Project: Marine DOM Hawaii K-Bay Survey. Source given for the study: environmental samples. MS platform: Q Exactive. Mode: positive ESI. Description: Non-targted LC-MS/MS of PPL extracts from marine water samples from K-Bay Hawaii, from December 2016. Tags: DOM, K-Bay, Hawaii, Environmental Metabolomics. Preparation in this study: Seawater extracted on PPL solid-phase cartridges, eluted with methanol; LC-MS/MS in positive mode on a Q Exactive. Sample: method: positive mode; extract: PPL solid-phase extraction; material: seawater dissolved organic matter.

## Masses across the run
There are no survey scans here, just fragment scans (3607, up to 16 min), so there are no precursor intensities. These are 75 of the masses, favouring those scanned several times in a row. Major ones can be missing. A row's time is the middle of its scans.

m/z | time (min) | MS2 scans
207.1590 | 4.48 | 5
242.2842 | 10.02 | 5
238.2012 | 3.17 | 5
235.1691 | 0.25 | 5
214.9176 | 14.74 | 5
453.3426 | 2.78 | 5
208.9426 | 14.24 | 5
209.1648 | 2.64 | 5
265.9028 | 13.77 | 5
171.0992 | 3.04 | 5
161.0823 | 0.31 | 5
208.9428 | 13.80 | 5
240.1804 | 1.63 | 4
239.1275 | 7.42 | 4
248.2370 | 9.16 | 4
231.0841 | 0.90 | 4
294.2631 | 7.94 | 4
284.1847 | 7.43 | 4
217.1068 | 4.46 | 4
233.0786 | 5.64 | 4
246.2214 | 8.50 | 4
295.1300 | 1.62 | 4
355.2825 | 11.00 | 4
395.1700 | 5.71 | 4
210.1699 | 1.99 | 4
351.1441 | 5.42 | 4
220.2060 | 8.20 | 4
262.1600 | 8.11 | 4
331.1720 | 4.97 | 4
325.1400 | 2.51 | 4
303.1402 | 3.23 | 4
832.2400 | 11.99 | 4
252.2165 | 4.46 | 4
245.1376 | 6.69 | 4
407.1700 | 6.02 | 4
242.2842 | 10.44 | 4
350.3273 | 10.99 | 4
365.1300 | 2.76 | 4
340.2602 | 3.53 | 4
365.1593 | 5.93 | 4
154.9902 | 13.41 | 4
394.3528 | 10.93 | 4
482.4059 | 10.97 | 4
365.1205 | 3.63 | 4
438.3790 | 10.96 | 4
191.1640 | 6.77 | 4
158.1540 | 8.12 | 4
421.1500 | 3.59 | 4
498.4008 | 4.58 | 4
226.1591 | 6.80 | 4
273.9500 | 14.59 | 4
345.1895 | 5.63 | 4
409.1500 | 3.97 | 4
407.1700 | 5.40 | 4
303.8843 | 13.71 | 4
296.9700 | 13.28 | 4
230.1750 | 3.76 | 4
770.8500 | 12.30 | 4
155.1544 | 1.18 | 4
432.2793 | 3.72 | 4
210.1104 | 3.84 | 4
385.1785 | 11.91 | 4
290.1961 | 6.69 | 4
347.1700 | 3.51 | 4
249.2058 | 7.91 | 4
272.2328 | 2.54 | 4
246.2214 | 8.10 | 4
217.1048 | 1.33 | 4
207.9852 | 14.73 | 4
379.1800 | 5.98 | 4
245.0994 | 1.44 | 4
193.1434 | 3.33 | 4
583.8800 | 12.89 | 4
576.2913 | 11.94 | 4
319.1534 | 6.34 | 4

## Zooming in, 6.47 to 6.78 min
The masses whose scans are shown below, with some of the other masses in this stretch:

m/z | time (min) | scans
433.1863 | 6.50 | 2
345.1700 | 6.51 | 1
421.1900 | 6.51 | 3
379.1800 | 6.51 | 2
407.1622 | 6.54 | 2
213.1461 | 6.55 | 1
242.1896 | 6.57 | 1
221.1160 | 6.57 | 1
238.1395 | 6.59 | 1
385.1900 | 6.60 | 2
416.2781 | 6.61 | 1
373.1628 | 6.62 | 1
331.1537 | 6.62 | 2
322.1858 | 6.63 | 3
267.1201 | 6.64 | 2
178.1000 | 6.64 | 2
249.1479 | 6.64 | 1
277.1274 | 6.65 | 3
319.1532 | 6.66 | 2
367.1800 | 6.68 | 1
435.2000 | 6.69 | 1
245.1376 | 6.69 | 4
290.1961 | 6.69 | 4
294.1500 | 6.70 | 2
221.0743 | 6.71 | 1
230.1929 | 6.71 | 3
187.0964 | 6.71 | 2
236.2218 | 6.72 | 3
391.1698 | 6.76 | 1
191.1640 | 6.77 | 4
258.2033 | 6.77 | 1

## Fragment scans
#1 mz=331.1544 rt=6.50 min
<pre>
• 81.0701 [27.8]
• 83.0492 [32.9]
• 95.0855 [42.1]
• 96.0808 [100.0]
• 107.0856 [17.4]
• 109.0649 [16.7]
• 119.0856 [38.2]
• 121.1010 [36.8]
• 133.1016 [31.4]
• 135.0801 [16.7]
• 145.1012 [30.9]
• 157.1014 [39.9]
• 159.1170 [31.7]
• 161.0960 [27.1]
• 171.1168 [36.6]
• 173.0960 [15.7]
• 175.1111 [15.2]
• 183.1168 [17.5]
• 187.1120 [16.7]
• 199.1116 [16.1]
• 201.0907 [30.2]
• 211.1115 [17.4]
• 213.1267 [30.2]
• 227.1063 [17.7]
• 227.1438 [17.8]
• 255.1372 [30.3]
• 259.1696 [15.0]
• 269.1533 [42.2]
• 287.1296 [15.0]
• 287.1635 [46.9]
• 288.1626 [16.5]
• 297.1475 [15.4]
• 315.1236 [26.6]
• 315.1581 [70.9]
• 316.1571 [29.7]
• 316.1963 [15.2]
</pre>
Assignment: Best ion formula, uncertain: C19H23O5+. Confidence 0.62.
Peak formulas, by exact mass:
- 81.0701: C6H9+
- 83.0492: C5H7O+
- 95.0855: C7H11+
- 107.0856: C8H11+
- 109.0649: C7H9O+
- 119.0856: C9H11+
- 121.1010: C9H13+
- 133.1016: C10H13+ (loss of C9H10O5)
- 135.0801: C9H11O+ (loss of C10H12O4)
- 145.1012: C11H13+ (loss of C8H10O5)
- 157.1014: C12H13+ (loss of C7H10O5)
- 159.1170: C12H15+ (loss of C7H8O5)
- 161.0960: C11H13O+ (loss of C8H10O4)
- 171.1168: C13H15+ (loss of C6H8O5)
- 173.0960: C12H13O+ (loss of C7H10O4)
- 175.1111: C12H15O+ (loss of C7H8O4)
- 183.1168: C14H15+ (loss of C5H8O5)
- 187.1120: C13H15O+ (loss of C6H8O4)
- 199.1116: C14H15O+ (loss of C5H8O4)
- 201.0907: C13H13O2+ (loss of C6H10O3)
- 211.1115: C15H15O+ (loss of C4H8O4)
- 213.1267: C15H17O+ (loss of C4H6O4)
- 227.1063: C15H15O2+ (loss of C4H8O3)
- 227.1438: C16H19O+ (loss of C3H4O4)
- 255.1372: C17H19O2+ (loss of C2H4O3)
- 259.1696: C17H23O2+ (loss of C2O3)
- 269.1533: C18H21O2+ (loss of CH2O3)
- 287.1296: C17H19O4+ (loss of C2H4O)
- 287.1635: C18H23O3+ (loss of CO2)
- 315.1236: C18H19O5+ (loss of CH4)

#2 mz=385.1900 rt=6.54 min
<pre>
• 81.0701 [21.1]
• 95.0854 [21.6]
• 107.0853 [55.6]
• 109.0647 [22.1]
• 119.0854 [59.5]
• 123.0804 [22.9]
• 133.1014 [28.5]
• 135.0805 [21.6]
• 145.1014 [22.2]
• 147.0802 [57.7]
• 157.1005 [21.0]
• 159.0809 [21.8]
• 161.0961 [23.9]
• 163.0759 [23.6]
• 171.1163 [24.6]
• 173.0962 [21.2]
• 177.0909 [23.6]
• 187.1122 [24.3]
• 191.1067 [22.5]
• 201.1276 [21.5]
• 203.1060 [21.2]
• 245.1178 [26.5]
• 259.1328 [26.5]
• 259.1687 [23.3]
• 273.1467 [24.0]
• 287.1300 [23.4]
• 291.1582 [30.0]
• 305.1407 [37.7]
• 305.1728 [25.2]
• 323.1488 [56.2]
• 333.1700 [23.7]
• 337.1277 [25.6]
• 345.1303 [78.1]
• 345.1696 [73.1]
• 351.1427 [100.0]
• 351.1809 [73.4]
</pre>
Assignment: Low-mass fragments fit 171.1163 C13H15+, 145.1014 C11H13+, 133.1014 C10H13+, 119.0854 C9H11+, 107.0853 C8H11+, 95.0854 C7H11+, 81.0701 C6H9+.

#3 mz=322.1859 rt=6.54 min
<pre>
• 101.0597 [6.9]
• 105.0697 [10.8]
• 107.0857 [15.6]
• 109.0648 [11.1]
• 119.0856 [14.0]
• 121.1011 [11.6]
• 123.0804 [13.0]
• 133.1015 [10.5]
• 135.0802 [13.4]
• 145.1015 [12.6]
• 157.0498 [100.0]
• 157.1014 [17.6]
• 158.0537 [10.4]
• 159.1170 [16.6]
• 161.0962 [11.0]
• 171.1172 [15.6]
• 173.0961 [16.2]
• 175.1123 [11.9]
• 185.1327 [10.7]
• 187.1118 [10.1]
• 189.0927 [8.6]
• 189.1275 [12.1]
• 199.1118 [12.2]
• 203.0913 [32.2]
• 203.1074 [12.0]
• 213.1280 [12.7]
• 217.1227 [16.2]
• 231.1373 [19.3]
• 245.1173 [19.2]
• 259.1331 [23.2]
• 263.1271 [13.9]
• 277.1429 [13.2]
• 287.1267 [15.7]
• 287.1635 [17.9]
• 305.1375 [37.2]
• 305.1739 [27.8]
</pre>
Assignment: Likely formula C14H24O7 ([M+NH4]+, ion C14H28NO7+). This scan alone may not settle the call. Confidence 0.81.
Peak formulas, by exact mass:
- 101.0597: C5H9O2+
- 105.0697: C8H9+
- 107.0857: C8H11+
- 109.0648: C7H9O+
- 119.0856: C9H11+
- 121.1011: C9H13+
- 123.0804: C8H11O+
- 133.1015: C10H13+
- 135.0802: C9H11O+
- 145.1015: C11H13+
- 157.0498: C7H9O4+
- 157.1014: C12H13+
- 159.1170: C12H15+
- 161.0962: C11H13O+
- 171.1172: C13H15+
- 173.0961: C12H13O+
- 175.1123: C12H15O+
- 187.1118: C13H15O+
- 189.1275: C13H17O+
- 203.0913: C9H15O5+ (loss of C5H13NO2)
- 203.1074: C13H15O2+

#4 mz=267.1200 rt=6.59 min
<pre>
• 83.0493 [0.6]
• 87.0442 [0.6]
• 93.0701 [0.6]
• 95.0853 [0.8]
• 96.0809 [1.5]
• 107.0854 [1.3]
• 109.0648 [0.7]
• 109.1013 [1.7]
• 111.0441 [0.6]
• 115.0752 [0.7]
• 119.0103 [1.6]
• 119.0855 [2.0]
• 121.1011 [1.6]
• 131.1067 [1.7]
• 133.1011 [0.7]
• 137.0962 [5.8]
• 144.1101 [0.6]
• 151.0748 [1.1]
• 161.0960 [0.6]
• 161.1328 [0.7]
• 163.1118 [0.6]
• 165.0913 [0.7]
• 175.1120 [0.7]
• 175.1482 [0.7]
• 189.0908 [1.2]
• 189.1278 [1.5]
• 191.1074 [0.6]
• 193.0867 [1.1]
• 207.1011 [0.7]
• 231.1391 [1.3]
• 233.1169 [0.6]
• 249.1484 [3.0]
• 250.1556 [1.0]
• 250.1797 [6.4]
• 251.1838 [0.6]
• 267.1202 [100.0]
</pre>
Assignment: Likely formula C12H20O5 ([M+Na]+, ion C12H20NaO5+). Confidence 0.86.
Peak formulas, by exact mass:
- 83.0493: C5H7O+ (loss of C7H13NaO4)
- 87.0442: C4H7O2+ (loss of C8H13NaO3)
- 93.0701: C7H9+ (loss of C5H11NaO5)
- 95.0853: C7H11+ (loss of C5H9NaO5)
- 107.0854: C8H11+ (loss of C4H9NaO5)
- 109.0648: C7H9O+ (loss of C5H11NaO4)
- 109.1013: C8H13+ (loss of C4H7NaO5)
- 111.0441: C6H7O2+ (loss of C6H13NaO3)
- 115.0752: C6H11O2+ (loss of C6H9NaO3)
- 119.0103: C5H4NaO2+ (loss of C7H16O3)
- 119.0855: C9H11+
- 121.1011: C9H13+ (loss of C3H7NaO5)
- 131.1067: C7H15O2+ (loss of C5H5NaO3)
- 133.1011: C10H13+
- 137.0962: C9H13O+ (loss of C3H7NaO4)
- 151.0748: C9H11O2+
- 161.0960: C11H13O+
- 163.1118: C11H15O+
- 165.0913: C10H13O2+
- 175.1120: C12H15O+
- 189.0908: C12H13O2+
- 191.1074: C12H15O2+
- 193.0867: C11H13O3+
- 207.1011: C12H15O3+
- 267.1202: C12H20NaO5+ precursor

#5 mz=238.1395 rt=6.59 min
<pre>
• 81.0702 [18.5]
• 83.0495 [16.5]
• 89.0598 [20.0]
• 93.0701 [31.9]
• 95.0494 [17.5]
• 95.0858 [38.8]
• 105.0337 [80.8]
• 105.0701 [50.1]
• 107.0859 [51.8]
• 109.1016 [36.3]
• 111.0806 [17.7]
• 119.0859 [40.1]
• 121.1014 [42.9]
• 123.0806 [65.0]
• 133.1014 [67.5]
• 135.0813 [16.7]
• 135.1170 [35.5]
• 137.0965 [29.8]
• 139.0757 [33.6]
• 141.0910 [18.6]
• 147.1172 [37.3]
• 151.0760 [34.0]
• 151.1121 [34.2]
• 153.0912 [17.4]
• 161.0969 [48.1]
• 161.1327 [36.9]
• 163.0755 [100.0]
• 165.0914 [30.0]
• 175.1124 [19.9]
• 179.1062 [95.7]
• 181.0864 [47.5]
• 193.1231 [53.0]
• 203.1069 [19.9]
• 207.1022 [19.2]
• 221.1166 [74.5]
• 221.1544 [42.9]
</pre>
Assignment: Best ion formula, uncertain: C11H21NNaO3+. This ion alone may not settle the call. Confidence 0.54.
Peak formulas, by exact mass:
- 81.0702: C6H9+ (loss of C5H12NNaO3)
- 83.0495: C5H7O+ (loss of C6H14NNaO2)
- 93.0701: C7H9+
- 95.0494: C6H7O+
- 95.0858: C7H11+ (loss of C4H10NNaO3)
- 105.0337: C7H5O+
- 105.0701: C8H9+
- 107.0859: C8H11+
- 109.1016: C8H13+ (loss of C3H8NNaO3)
- 111.0806: C7H11O+ (loss of C4H10NNaO2)
- 119.0859: C9H11+
- 121.1014: C9H13+
- 123.0806: C8H11O+
- 133.1014: C10H13+
- 135.0813: C9H11O+
- 135.1170: C10H15+
- 137.0965: C9H13O+
- 139.0757: C8H11O2+
- 141.0910: C8H13O2+ (loss of C3H8NNaO)
- 147.1172: C11H15+
- 151.0760: C9H11O2+
- 151.1121: C10H15O+
- 153.0912: C9H13O2+
- 161.0969: C11H13O+
- 165.0914: C10H13O2+
- 179.1062: C11H15O2+

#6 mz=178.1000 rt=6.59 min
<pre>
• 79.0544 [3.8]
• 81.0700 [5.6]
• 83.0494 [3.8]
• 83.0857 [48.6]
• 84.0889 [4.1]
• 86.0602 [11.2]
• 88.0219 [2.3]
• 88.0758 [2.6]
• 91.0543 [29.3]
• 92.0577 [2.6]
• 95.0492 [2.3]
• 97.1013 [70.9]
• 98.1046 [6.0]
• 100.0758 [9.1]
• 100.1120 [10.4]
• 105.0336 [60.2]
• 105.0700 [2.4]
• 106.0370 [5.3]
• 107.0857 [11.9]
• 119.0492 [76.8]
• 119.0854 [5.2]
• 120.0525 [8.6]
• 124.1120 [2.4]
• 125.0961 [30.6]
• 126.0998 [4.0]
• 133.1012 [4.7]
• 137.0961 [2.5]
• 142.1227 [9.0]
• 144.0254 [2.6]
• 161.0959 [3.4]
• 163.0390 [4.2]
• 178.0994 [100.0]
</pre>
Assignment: [M+H]+ of C8H16ClNO; best candidate, uncertain: 8-chlorooctanamide, NC(=O)CCCCCCCCl. Confidence 0.51.
Ranked candidates for C8H16ClNO [M+H]+:
- 0.51 8-chlorooctanamide, NC(=O)CCCCCCCCl
- 0.49 not listed
Peak formulas, by exact mass:
- 79.0544: C6H7+
- 81.0700: C6H9+
- 83.0494: C5H7O+
- 83.0857: C6H11+ (loss of C2H6ClNO)
- 86.0602: C4H8NO+ (loss of C4H9Cl)
- 97.1013: C7H13+ (loss of CH4ClNO)
- 100.0758: C5H10NO+ (loss of C3H7Cl)
- 100.1120: C6H14N+ (loss of C2H3ClO)
- 142.1227: C8H16NO+ (loss of HCl)
- 178.0994: C8H17ClNO+ precursor

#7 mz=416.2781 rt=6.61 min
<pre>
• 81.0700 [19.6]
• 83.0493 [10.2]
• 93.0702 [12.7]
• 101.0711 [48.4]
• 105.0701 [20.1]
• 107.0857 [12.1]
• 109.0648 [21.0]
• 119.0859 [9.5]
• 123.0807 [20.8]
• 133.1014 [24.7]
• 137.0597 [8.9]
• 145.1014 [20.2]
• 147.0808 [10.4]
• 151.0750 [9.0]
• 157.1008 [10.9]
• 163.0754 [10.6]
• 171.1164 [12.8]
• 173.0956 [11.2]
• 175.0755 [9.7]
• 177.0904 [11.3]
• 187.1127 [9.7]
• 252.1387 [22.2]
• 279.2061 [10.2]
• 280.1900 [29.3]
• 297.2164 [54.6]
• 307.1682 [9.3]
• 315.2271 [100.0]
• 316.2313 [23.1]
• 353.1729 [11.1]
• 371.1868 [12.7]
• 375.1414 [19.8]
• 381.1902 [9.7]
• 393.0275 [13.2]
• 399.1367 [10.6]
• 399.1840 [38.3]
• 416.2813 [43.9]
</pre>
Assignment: Best ion formula, uncertain: C20H38N3O6+. This scan alone may not settle the call. Confidence 0.67.
Peak formulas, by exact mass:
- 81.0700: C6H9+
- 83.0493: C5H7O+
- 93.0702: C7H9+
- 101.0711: C4H9N2O+
- 105.0701: C8H9+
- 107.0857: C8H11+
- 109.0648: C7H9O+
- 119.0859: C9H11+
- 123.0807: C8H11O+
- 133.1014: C10H13+
- 137.0597: C8H9O2+
- 145.1014: C11H13+
- 147.0808: C10H11O+
- 151.0750: C9H11O2+
- 157.1008: C12H13+
- 163.0754: C10H11O2+
- 171.1164: C13H15+
- 173.0956: C12H13O+
- 175.0755: C11H11O2+
- 177.0904: C11H13O2+
- 187.1127: C13H15O+
- 279.2061: C16H27N2O2+ (loss of C4H11NO4)
- 280.1900: C16H26NO3+ (loss of C4H12N2O3)
- 297.2164: C16H29N2O3+ (loss of C4H9NO3)
- 315.2271: C16H31N2O4+ (loss of C4H7NO2)

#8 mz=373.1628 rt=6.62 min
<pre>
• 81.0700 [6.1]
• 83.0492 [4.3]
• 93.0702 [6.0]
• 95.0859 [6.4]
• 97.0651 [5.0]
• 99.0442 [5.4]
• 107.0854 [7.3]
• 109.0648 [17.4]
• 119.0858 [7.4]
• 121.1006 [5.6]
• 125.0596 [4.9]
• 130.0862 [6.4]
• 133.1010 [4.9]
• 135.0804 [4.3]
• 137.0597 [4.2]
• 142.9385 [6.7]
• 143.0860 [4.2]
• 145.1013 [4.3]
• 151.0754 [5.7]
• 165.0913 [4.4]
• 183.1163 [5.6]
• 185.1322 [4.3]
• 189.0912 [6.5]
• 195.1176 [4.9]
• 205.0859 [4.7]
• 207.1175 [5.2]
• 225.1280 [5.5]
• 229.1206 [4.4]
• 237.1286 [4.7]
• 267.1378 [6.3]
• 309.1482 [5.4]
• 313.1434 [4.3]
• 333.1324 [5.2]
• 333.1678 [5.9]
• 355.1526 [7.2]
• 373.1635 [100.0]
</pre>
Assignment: Mass differences fit H2O to 355.1526, C2H4O2 to 313.1434, CH2O2 + H2O to 309.1482. Low-mass fragments fit 145.1013 C11H13+, 143.0860 C11H11+, 133.1010 C10H13+, 121.1006 C9H13+, 119.0858 C9H11+, 107.0854 C8H11+, 95.0859 C7H11+, 93.0702 C7H9+, 81.0700 C6H9+.

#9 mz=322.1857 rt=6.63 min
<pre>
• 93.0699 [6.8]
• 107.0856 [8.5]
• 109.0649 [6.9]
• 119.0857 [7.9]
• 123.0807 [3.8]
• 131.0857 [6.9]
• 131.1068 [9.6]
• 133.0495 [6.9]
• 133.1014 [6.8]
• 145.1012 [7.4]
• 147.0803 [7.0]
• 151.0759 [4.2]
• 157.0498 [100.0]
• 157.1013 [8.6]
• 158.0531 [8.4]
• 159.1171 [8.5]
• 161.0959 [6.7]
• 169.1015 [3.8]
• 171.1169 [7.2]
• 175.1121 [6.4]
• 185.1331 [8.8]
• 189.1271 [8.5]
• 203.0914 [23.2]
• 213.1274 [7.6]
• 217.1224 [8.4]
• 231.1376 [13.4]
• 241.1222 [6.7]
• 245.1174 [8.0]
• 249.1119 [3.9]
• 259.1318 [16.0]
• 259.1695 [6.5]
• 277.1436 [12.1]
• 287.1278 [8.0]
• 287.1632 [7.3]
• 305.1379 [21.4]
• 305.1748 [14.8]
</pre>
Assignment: Likely formula C14H24O7 ([M+NH4]+, ion C14H28NO7+). This scan alone may not settle the call. Confidence 0.85.
Peak formulas, by exact mass:
- 93.0699: C7H9+
- 107.0856: C8H11+
- 109.0649: C7H9O+
- 119.0857: C9H11+
- 131.0857: C10H11+
- 131.1068: C7H15O2+ (loss of C7H13NO5)
- 133.0495: C5H9O4+ (loss of C9H19NO3)
- 133.1014: C10H13+
- 145.1012: C11H13+
- 147.0803: C10H11O+
- 151.0759: C9H11O2+
- 157.0498: C7H9O4+
- 157.1013: C12H13+
- 159.1171: C12H15+
- 161.0959: C11H13O+
- 171.1169: C13H15+
- 175.1121: C12H15O+
- 189.1271: C13H17O+
- 203.0914: C9H15O5+ (loss of C5H13NO2)

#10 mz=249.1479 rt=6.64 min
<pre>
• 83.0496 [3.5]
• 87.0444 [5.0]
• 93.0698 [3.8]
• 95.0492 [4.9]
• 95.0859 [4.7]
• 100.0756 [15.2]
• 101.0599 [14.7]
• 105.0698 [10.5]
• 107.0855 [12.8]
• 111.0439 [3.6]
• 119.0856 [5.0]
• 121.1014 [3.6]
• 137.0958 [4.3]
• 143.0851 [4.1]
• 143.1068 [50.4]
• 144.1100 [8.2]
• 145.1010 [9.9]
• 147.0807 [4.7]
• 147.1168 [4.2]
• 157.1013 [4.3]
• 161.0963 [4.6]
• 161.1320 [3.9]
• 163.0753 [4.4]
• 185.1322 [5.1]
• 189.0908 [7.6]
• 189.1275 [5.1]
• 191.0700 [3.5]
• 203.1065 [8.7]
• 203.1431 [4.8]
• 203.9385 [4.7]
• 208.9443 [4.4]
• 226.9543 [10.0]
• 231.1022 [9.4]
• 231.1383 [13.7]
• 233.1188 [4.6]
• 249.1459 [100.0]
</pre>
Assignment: Mass differences fit H2O to 231.1383, C2H6O to 203.1065, C2H4O2 to 189.1275, CH2O2 + H2O to 185.1322. Low-mass fragments fit 161.1320 C12H17+, 157.1013 C12H13+, 147.1168 C11H15+, 145.1010 C11H13+, 143.0851 C11H11+, 121.1014 C9H13+, 119.0856 C9H11+, 107.0855 C8H11+, 105.0698 C8H9+, 95.0859 C7H11+, 93.0698 C7H9+, 87.0444 C4H7O2+, 83.0496 C5H7O+.

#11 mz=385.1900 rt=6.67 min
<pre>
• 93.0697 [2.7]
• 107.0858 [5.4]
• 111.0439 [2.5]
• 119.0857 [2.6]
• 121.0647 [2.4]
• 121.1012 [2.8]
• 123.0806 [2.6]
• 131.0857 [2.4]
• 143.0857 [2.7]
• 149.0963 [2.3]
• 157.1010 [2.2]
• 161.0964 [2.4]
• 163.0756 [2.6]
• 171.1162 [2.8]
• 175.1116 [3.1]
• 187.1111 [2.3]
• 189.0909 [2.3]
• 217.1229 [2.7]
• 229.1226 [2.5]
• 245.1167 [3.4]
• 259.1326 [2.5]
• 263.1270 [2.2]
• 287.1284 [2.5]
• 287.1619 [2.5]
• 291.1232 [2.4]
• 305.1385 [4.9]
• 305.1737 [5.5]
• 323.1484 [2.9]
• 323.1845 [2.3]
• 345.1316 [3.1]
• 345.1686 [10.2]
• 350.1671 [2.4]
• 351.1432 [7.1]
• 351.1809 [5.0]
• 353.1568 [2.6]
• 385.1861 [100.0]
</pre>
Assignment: Low-mass fragments fit 157.1010 C12H13+, 143.0857 C11H11+, 131.0857 C10H11+, 121.1012 C9H13+, 119.0857 C9H11+, 107.0858 C8H11+, 93.0697 C7H9+.

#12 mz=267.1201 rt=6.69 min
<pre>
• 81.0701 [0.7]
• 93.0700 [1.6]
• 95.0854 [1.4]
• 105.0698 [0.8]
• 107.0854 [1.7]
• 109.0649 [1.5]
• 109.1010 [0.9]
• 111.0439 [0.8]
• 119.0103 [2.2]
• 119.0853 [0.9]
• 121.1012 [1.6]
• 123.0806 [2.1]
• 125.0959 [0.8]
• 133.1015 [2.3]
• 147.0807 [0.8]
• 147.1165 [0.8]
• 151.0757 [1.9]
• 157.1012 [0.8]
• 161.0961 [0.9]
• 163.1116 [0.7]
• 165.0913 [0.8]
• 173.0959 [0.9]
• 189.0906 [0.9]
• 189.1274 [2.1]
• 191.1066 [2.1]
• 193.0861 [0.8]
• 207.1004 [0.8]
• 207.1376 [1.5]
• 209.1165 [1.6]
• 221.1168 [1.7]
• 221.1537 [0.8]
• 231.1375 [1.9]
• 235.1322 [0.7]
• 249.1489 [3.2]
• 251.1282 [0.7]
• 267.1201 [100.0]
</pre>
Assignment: Likely formula C12H20O5 ([M+Na]+, ion C12H20NaO5+). This scan alone may not settle the call. Confidence 0.81.
Peak formulas, by exact mass:
- 81.0701: C6H9+ (loss of C6H11NaO5)
- 93.0700: C7H9+ (loss of C5H11NaO5)
- 95.0854: C7H11+ (loss of C5H9NaO5)
- 105.0698: C8H9+
- 107.0854: C8H11+ (loss of C4H9NaO5)
- 109.0649: C7H9O+ (loss of C5H11NaO4)
- 109.1010: C8H13+ (loss of C4H7NaO5)
- 111.0439: C6H7O2+ (loss of C6H13NaO3)
- 119.0103: C5H4NaO2+ (loss of C7H16O3)
- 119.0853: C9H11+
- 121.1012: C9H13+ (loss of C3H7NaO5)
- 123.0806: C8H11O+ (loss of C4H9NaO4)
- 125.0959: C8H13O+ (loss of C4H7NaO4)
- 133.1015: C10H13+
- 147.0807: C10H11O+
- 147.1165: C11H15+
- 151.0757: C9H11O2+
- 161.0961: C11H13O+
- 163.1116: C11H15O+
- 165.0913: C10H13O2+
- 173.0959: C12H13O+
- 189.0906: C12H13O2+
- 191.1066: C12H15O2+
- 193.0861: C11H13O3+
- 207.1004: C10H16NaO3+ (loss of C2H4O2)
- 209.1165: C12H17O3+
- 267.1201: C12H20NaO5+ precursor

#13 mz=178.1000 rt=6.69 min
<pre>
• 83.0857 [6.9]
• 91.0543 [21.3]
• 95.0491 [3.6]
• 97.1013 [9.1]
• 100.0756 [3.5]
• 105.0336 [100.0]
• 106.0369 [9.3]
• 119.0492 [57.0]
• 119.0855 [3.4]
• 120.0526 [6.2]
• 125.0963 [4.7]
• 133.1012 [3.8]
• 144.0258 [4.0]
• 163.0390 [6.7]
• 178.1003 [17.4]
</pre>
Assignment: Likely formula C8H16ClNO ([M+H]+, ion C8H17ClNO+). This scan alone may not settle the call. Confidence 0.82.
Ranked candidates for C8H16ClNO [M+H]+:
- 0.46 8-chlorooctanamide, NC(=O)CCCCCCCCl
- 0.54 not listed
Peak formulas, by exact mass:
- 83.0857: C6H11+ (loss of C2H6ClNO)
- 97.1013: C7H13+ (loss of CH4ClNO)
- 178.1003: C8H17ClNO+ precursor

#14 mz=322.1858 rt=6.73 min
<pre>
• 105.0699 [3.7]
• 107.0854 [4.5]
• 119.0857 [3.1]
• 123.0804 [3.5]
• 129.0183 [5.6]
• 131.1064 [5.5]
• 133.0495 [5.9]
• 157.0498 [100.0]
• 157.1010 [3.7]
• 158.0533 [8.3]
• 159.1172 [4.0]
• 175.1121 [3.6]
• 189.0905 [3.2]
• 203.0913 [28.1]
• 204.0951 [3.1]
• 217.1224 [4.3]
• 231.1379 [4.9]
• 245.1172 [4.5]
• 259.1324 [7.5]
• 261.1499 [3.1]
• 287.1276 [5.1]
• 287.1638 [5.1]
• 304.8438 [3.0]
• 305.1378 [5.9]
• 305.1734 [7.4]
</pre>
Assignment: Likely formula C14H24O7 ([M+NH4]+, ion C14H28NO7+). Confidence 0.86.
Peak formulas, by exact mass:
- 107.0854: C8H11+
- 129.0183: C5H5O4+
- 131.1064: C7H15O2+ (loss of C7H13NO5)
- 133.0495: C5H9O4+ (loss of C9H19NO3)
- 157.0498: C7H9O4+
- 203.0913: C9H15O5+ (loss of C5H13NO2)

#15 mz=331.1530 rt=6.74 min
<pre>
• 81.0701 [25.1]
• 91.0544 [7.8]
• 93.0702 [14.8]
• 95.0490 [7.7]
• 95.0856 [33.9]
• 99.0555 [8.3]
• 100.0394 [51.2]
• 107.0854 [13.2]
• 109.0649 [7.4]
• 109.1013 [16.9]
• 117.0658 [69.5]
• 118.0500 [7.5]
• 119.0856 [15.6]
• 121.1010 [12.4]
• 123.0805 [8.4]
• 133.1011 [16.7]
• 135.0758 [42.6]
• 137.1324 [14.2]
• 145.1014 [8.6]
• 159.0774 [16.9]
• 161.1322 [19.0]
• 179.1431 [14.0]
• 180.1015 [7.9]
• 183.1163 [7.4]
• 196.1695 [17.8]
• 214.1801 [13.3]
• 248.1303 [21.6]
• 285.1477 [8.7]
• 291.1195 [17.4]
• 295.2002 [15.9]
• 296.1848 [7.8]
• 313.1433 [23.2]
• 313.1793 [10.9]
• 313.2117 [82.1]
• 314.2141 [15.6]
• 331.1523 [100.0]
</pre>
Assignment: Best ion formula, uncertain: C19H23O5+.

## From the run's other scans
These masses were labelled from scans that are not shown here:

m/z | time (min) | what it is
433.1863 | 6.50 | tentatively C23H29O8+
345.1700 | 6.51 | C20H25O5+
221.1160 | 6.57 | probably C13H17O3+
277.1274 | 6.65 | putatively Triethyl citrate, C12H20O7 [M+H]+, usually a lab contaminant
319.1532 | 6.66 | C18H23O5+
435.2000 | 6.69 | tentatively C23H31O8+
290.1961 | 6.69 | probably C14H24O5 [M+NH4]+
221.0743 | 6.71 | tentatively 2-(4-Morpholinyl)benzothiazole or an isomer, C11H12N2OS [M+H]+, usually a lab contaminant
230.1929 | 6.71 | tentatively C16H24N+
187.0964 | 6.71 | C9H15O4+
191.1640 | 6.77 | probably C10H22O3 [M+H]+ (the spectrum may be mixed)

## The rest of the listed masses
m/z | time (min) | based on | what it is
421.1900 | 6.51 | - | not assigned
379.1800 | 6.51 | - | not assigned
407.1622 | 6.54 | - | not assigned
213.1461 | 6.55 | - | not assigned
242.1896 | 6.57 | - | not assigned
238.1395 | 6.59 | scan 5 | tentatively C11H21NNaO3+
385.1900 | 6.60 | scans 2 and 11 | not assigned
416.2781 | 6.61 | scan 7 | tentatively C20H38N3O6+
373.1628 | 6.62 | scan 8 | not assigned
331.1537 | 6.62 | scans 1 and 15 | tentatively C19H23O5+
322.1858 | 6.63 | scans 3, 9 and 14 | probably C14H24O7 [M+NH4]+
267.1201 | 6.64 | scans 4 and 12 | probably C12H20O5 [M+Na]+
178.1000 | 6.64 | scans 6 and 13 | tentatively 8-chlorooctanamide, C8H16ClNO [M+H]+
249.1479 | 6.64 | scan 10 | not assigned
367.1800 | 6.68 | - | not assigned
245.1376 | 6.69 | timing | probably [M+H]+ of the molecule that gives 267.1201 (C12H20O5)
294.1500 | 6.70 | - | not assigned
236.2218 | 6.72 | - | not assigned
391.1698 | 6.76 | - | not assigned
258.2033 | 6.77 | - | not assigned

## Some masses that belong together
- At 6.64 min, 2 masses probably come from one molecule, C12H20O5: 267.1201 [M+Na]+ and 245.1376 [M+H]+.